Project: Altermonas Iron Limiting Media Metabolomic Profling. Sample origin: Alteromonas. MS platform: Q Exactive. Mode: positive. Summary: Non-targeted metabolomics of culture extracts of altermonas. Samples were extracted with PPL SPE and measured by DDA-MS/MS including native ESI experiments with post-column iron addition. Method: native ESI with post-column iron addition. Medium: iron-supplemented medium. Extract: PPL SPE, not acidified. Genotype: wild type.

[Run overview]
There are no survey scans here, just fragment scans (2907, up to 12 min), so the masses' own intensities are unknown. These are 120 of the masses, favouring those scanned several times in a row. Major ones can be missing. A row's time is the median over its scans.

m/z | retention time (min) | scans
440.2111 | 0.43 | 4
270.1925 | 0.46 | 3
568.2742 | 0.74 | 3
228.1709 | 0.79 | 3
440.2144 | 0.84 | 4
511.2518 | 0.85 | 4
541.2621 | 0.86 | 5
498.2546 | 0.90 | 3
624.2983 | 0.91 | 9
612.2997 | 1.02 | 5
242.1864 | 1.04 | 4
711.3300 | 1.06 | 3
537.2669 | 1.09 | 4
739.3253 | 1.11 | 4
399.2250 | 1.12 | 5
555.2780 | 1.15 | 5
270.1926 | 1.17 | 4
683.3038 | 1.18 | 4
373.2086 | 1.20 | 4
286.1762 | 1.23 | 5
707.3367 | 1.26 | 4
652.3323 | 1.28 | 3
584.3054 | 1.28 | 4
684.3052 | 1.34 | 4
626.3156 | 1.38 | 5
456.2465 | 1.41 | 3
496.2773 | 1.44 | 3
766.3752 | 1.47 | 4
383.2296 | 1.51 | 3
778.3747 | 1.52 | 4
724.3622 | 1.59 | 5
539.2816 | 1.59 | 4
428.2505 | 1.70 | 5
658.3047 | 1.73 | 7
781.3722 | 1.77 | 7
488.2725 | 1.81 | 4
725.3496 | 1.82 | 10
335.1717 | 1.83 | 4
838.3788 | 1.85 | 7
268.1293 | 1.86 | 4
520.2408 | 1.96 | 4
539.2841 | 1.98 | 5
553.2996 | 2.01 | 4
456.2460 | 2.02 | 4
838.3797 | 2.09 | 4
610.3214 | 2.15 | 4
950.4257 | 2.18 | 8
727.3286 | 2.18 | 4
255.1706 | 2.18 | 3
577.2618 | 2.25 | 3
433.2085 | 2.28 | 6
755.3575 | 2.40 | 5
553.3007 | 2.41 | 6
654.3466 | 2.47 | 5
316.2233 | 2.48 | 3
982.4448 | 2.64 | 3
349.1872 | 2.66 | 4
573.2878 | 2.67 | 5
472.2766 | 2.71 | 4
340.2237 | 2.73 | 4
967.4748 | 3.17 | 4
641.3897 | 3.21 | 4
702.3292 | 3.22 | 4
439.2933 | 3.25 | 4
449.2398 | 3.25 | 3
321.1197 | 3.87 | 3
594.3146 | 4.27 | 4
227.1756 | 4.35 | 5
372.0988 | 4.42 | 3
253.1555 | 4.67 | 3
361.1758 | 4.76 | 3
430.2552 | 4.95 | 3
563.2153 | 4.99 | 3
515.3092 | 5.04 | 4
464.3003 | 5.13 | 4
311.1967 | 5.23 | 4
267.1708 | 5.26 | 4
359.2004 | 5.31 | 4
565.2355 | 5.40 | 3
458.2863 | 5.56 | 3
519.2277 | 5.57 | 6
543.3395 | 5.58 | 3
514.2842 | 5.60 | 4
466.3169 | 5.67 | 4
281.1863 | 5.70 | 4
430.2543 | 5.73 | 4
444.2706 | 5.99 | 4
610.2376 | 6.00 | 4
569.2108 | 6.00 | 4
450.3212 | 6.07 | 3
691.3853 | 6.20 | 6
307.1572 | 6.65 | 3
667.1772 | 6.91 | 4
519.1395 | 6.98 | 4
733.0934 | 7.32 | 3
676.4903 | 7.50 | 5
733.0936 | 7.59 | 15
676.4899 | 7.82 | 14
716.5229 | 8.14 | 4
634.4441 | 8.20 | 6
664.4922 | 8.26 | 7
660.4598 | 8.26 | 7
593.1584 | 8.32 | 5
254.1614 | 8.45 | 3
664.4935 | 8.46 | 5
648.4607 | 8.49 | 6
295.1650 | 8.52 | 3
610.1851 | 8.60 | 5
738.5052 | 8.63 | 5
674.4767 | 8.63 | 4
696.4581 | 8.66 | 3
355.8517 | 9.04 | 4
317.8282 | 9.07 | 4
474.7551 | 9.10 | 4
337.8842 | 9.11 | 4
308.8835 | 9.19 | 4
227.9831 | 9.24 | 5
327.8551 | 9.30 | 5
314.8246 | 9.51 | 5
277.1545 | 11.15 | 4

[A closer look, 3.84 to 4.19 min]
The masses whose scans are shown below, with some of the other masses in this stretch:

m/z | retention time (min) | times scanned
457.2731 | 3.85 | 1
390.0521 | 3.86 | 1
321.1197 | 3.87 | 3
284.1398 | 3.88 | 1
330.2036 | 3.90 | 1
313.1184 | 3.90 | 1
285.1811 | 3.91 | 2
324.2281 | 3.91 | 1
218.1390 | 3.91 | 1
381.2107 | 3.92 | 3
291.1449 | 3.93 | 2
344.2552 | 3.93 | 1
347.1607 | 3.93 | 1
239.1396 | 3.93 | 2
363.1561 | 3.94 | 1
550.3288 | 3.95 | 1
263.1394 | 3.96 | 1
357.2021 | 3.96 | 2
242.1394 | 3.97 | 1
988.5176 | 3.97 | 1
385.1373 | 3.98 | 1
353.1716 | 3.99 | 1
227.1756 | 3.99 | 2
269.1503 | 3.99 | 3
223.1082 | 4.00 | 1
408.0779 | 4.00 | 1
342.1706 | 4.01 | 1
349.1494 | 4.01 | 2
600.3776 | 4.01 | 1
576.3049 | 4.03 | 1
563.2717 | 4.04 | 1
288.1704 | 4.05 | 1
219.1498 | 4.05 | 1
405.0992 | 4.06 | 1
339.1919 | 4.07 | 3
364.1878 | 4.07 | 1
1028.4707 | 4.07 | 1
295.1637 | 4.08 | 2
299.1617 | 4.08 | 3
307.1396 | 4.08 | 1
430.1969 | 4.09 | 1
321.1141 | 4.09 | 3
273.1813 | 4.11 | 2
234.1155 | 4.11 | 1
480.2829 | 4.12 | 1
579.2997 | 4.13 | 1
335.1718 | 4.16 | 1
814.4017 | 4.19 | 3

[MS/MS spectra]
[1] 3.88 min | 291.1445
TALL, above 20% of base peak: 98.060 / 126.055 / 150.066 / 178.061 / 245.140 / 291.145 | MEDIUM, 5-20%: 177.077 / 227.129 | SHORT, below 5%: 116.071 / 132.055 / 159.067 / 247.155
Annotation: Assigned ions: 245.140 C13H17N4O+, 178.061 C8H8N3O2+, 177.077 C8H9N4O+, 150.066 C7H8N3O+, 126.055 C6H8NO2+, 98.060 C5H8NO+. C14H19N4O3+; most likely C14H18N4O3 as [M+H]+. No structure assigned. Confidence 0.98. Class: Carboxylic acids and derivatives.

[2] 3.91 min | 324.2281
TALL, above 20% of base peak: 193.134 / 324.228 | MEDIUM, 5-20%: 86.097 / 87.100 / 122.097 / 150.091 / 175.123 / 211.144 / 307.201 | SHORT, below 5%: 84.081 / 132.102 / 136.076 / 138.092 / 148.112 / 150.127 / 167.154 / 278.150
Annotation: Assigned product ions: 193.134 C11H17N2O+, 150.091 C9H12NO+, 122.097 C8H12N+, 86.097 C5H12N+. Tentative composition C17H30N3O3+. Confidence 0.77.

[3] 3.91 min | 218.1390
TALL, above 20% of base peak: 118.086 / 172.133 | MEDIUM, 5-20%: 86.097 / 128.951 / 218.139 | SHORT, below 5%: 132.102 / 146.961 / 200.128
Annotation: Assigned product ions: 172.133 C9H18NO2+, 118.086 C5H12NO2+. The ion is C10H20NO4+. Confidence 1.00. Class: Carboxylic acids and derivatives.

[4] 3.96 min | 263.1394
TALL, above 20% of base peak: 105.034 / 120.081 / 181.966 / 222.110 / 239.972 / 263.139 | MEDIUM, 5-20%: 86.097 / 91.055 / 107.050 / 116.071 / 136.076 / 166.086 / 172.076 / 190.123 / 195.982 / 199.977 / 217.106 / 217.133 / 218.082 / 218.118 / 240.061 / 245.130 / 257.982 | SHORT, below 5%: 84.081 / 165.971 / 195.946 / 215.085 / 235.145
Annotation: Mass differences fit CH3NO to 218.118, C2H7N to 218.082. Tentative composition C14H19N2O3+. Confidence 0.83.

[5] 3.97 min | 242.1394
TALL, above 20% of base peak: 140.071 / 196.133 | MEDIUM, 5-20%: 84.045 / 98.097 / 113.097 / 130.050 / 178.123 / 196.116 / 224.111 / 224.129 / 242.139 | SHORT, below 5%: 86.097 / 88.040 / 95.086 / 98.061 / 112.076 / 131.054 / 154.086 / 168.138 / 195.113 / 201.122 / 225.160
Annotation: Tentative composition C12H20NO4+. Another ion of the same compound would help confirm this. Confidence 0.54.

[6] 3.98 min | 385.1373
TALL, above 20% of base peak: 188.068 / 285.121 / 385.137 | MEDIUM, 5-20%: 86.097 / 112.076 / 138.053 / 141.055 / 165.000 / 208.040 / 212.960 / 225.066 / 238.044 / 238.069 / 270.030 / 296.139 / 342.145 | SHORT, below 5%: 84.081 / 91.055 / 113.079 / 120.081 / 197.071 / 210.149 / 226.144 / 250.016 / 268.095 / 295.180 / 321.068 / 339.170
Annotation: C18H22N2NaO6+; most likely C18H22N2O6 as [M+Na]+. No structure assigned. Confidence 0.90. Class: Carboxylic acids and derivatives. Another ion of the same compound would help confirm this.

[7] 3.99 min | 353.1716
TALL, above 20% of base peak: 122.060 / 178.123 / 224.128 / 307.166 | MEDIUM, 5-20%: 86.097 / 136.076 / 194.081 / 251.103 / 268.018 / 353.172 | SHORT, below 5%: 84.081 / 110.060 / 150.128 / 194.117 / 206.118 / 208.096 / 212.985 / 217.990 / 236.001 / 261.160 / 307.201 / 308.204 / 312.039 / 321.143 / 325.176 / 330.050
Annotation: The ion is C17H25N2O6+. Confidence 0.99. Class: Carboxylic acids and derivatives.

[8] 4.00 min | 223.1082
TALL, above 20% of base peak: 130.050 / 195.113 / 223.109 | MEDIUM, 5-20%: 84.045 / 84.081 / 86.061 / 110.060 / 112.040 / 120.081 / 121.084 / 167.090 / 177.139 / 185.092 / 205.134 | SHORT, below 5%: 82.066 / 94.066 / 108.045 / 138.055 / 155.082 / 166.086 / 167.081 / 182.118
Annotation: The ion is C11H15N2O3+. Confidence 0.97.

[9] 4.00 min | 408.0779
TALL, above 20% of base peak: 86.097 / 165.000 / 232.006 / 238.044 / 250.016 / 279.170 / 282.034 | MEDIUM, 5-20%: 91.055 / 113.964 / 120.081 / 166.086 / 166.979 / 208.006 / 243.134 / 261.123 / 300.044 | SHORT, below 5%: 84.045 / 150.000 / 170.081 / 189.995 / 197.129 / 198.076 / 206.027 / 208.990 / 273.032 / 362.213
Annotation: Probably not a sample metabolite as such: iron adduct ion, FeC14H26NO7S+. Confidence 0.59.

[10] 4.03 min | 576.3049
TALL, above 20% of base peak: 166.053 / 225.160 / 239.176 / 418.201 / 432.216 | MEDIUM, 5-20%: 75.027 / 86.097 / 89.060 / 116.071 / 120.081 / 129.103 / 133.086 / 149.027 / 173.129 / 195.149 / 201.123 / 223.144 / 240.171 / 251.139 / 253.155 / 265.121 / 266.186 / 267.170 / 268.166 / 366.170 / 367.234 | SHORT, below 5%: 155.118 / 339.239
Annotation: Tentative composition C28H42N5O8+. Another ion of the same compound would help confirm this. Confidence 0.70.

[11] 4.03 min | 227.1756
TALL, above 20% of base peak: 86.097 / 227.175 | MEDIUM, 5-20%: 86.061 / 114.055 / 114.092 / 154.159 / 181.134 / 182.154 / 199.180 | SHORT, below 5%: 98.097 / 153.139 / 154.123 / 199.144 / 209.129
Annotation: Mass differences fit CH3NO to 182.154. Assigned ions: 182.154 C11H20NO+, 181.134 C10H17N2O+, 154.159 C10H20N+, 114.092 C6H12NO+, 86.097 C5H12N+, 86.061 C4H8NO+. C12H23N2O2+; most likely C12H22N2O2 as [M+H]+. No structure assigned. Confidence 0.76. Class: Carboxylic acids and derivatives.
Chance of each structure for C12H22N2O2 [M+H]+: Cyclo(L-leucyl-leucyl), CC(C)CC1NC(=O)C(CC(C)C)NC1=O (0.42); Cyclo-(Leu-Ile), CCC(C)C1N=C(O)C(CC(C)C)N=C1O (0.10); cyclo(L-isoleucyl-isoleucyl), CCC(C)C1NC(=O)C(C(C)CC)NC1=O (0.06); something else (0.42)

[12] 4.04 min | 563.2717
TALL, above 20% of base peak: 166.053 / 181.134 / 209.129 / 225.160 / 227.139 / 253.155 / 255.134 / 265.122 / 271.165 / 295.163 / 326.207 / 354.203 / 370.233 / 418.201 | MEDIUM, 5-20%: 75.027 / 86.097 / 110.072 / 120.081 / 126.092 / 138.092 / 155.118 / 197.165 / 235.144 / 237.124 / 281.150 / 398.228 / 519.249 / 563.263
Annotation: Small ions: 155.118 C8H15N2O+, 138.092 C8H12NO+, 126.092 C7H12NO+, 120.081 C8H10N+, 86.097 C5H12N+. Often a marker: 120.081 (phenylalanine immonium), 86.097 (leucine or isoleucine immonium); isomers are possible. No formula scored well. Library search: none.

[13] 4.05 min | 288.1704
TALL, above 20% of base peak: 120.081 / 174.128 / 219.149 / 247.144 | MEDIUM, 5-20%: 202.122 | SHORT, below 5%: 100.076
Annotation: Fragments: 247.144 C14H19N2O2+, 219.149 C13H19N2O+, 202.122 C13H16NO+, 174.128 C12H16N+, 120.081 C8H10N+. Tentative composition C16H22N3O2+. Confidence 0.72.

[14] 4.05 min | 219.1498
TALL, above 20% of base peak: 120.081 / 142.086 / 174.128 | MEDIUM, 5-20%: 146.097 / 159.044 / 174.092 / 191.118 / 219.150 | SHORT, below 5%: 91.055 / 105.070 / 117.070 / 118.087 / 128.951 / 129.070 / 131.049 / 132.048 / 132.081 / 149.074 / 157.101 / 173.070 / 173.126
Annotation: Mass differences fit CH3NO to 174.128. Peaks explained: 191.118 C11H15N2O+, 174.128 C12H16N+, 146.097 C10H12N+, 120.081 C8H10N+. C13H19N2O+; most likely C13H18N2O as [M+H]+. No structure assigned. Confidence 0.83.

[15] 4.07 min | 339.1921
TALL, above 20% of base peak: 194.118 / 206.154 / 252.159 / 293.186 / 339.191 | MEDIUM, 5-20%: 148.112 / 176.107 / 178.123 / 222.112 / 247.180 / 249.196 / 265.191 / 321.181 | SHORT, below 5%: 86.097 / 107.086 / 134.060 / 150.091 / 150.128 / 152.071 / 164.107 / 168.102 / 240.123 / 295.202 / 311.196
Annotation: Assigned product ions: 293.186 C16H25N2O3+, 252.159 C14H22NO3+, 249.196 C15H25N2O+, 206.154 C13H20NO+, 194.118 C11H16NO2+, 176.107 C11H14NO+. C17H27N2O5+; most likely C17H26N2O5 as [M+H]+. No structure assigned. Confidence 0.91. Class: Carboxylic acids and derivatives.

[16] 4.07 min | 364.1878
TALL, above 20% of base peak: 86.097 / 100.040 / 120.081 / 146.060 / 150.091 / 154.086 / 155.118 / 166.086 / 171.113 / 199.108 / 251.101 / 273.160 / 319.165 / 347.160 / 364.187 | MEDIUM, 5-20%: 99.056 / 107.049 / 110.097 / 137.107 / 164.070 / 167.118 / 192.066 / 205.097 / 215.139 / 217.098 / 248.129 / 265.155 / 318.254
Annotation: Mass differences fit NH3 to 347.160, CH3NO to 319.165. Tentative composition C18H26N3O5+. The call may need more than this one scan. Confidence 0.66.
Chance of each structure for C18H25N3O5 [M+H]+: Thr-Pro-Phe, CC(O)C(N)C(=O)N1CCCC1C(=O)NC(Cc1ccccc1)C(=O)O (0.45); something else (0.55)

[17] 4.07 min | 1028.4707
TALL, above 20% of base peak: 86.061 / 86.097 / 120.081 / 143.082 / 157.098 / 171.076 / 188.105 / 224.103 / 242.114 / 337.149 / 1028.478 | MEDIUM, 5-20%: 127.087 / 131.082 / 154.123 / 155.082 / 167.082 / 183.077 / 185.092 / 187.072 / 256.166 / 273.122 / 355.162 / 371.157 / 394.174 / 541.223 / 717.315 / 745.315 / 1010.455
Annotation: Small ions: 171.076 C7H11N2O3+, 157.098 C7H13N2O2+, 143.082 C6H11N2O2+, 120.081 C8H10N+, 86.061 C4H8NO+. Often a marker: 120.081 (phenylalanine immonium); isomers are possible. No formula scored well. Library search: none.

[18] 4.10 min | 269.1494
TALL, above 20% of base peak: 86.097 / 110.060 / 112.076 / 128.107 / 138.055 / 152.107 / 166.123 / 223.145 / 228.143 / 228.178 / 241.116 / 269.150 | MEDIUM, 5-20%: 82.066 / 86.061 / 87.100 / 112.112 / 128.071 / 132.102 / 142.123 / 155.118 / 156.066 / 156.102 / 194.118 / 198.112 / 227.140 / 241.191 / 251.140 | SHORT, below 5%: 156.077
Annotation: Mass differences fit H2O to 251.140, CH2O2 to 223.145. Assigned product ions: 110.060 C6H8NO+, 86.097 C5H12N+. C13H21N2O4+; most likely C13H20N2O4 as [M+H]+. No structure assigned. Confidence 0.78.

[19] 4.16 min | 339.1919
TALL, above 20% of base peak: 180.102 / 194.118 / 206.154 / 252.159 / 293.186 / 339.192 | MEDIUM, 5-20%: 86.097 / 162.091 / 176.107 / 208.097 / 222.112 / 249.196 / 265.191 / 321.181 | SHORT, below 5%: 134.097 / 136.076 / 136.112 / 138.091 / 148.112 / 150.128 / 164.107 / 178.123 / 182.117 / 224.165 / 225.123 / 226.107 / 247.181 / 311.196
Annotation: Assigned product ions: 293.186 C16H25N2O3+, 206.154 C13H20NO+. C17H27N2O5+; most likely C17H26N2O5 as [M+H]+. No structure assigned. Confidence 0.91. Class: Carboxylic acids and derivatives.

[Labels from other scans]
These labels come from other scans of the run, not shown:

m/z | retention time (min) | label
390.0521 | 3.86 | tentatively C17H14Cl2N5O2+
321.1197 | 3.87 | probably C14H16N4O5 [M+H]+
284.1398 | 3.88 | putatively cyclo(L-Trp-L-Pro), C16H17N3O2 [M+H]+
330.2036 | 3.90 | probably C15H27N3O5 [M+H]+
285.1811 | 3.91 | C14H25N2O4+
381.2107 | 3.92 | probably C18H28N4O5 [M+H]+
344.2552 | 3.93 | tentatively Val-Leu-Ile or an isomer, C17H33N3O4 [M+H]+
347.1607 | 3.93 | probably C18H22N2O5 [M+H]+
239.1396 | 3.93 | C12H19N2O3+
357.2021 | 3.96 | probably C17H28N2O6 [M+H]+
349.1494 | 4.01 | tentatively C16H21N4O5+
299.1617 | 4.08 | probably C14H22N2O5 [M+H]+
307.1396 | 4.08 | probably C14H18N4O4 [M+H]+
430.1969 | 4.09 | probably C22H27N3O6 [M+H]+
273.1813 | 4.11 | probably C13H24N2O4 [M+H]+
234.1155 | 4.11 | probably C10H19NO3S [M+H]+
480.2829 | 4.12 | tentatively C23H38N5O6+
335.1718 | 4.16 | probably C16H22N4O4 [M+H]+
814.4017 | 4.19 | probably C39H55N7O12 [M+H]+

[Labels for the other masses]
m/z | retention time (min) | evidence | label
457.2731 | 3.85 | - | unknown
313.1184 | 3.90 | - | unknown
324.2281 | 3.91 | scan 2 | tentatively C17H30N3O3+
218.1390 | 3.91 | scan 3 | C10H20NO4+
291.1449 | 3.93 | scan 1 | probably C14H18N4O3 [M+H]+
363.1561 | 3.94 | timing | probably [M+H]+ of the molecule that gives 385.1373 (C18H22N2O6)
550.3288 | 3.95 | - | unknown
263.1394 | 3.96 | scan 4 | tentatively C14H19N2O3+
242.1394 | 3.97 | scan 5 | tentatively C12H20NO4+
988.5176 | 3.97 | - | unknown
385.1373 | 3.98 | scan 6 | probably C18H22N2O6 [M+Na]+
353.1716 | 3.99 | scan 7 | C17H25N2O6+
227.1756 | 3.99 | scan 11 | probably C12H22N2O2 [M+H]+
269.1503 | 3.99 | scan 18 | probably C13H20N2O4 [M+H]+
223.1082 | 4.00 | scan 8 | C11H15N2O3+
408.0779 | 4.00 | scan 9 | probably an iron adduct ion
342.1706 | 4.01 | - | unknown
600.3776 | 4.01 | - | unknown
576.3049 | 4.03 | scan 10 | tentatively C28H42N5O8+
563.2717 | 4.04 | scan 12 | unknown
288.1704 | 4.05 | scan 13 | tentatively C16H22N3O2+
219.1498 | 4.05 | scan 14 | probably C13H18N2O [M+H]+
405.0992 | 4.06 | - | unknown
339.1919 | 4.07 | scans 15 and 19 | probably C17H26N2O5 [M+H]+
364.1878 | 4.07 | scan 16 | tentatively C18H26N3O5+
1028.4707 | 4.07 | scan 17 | unknown
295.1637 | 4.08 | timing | probably [M+Na]+ of the molecule that gives 273.1813 (C13H24N2O4)
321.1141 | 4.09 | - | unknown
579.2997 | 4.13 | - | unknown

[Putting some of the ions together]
- At 3.98 min, 2 masses probably come from one molecule, C18H22N2O6: 385.1373 [M+Na]+ and 363.1561 [M+H]+.
- At 4.11 min, 2 masses probably come from one molecule, C13H24N2O4: 273.1813 [M+H]+ and 295.1637 [M+Na]+.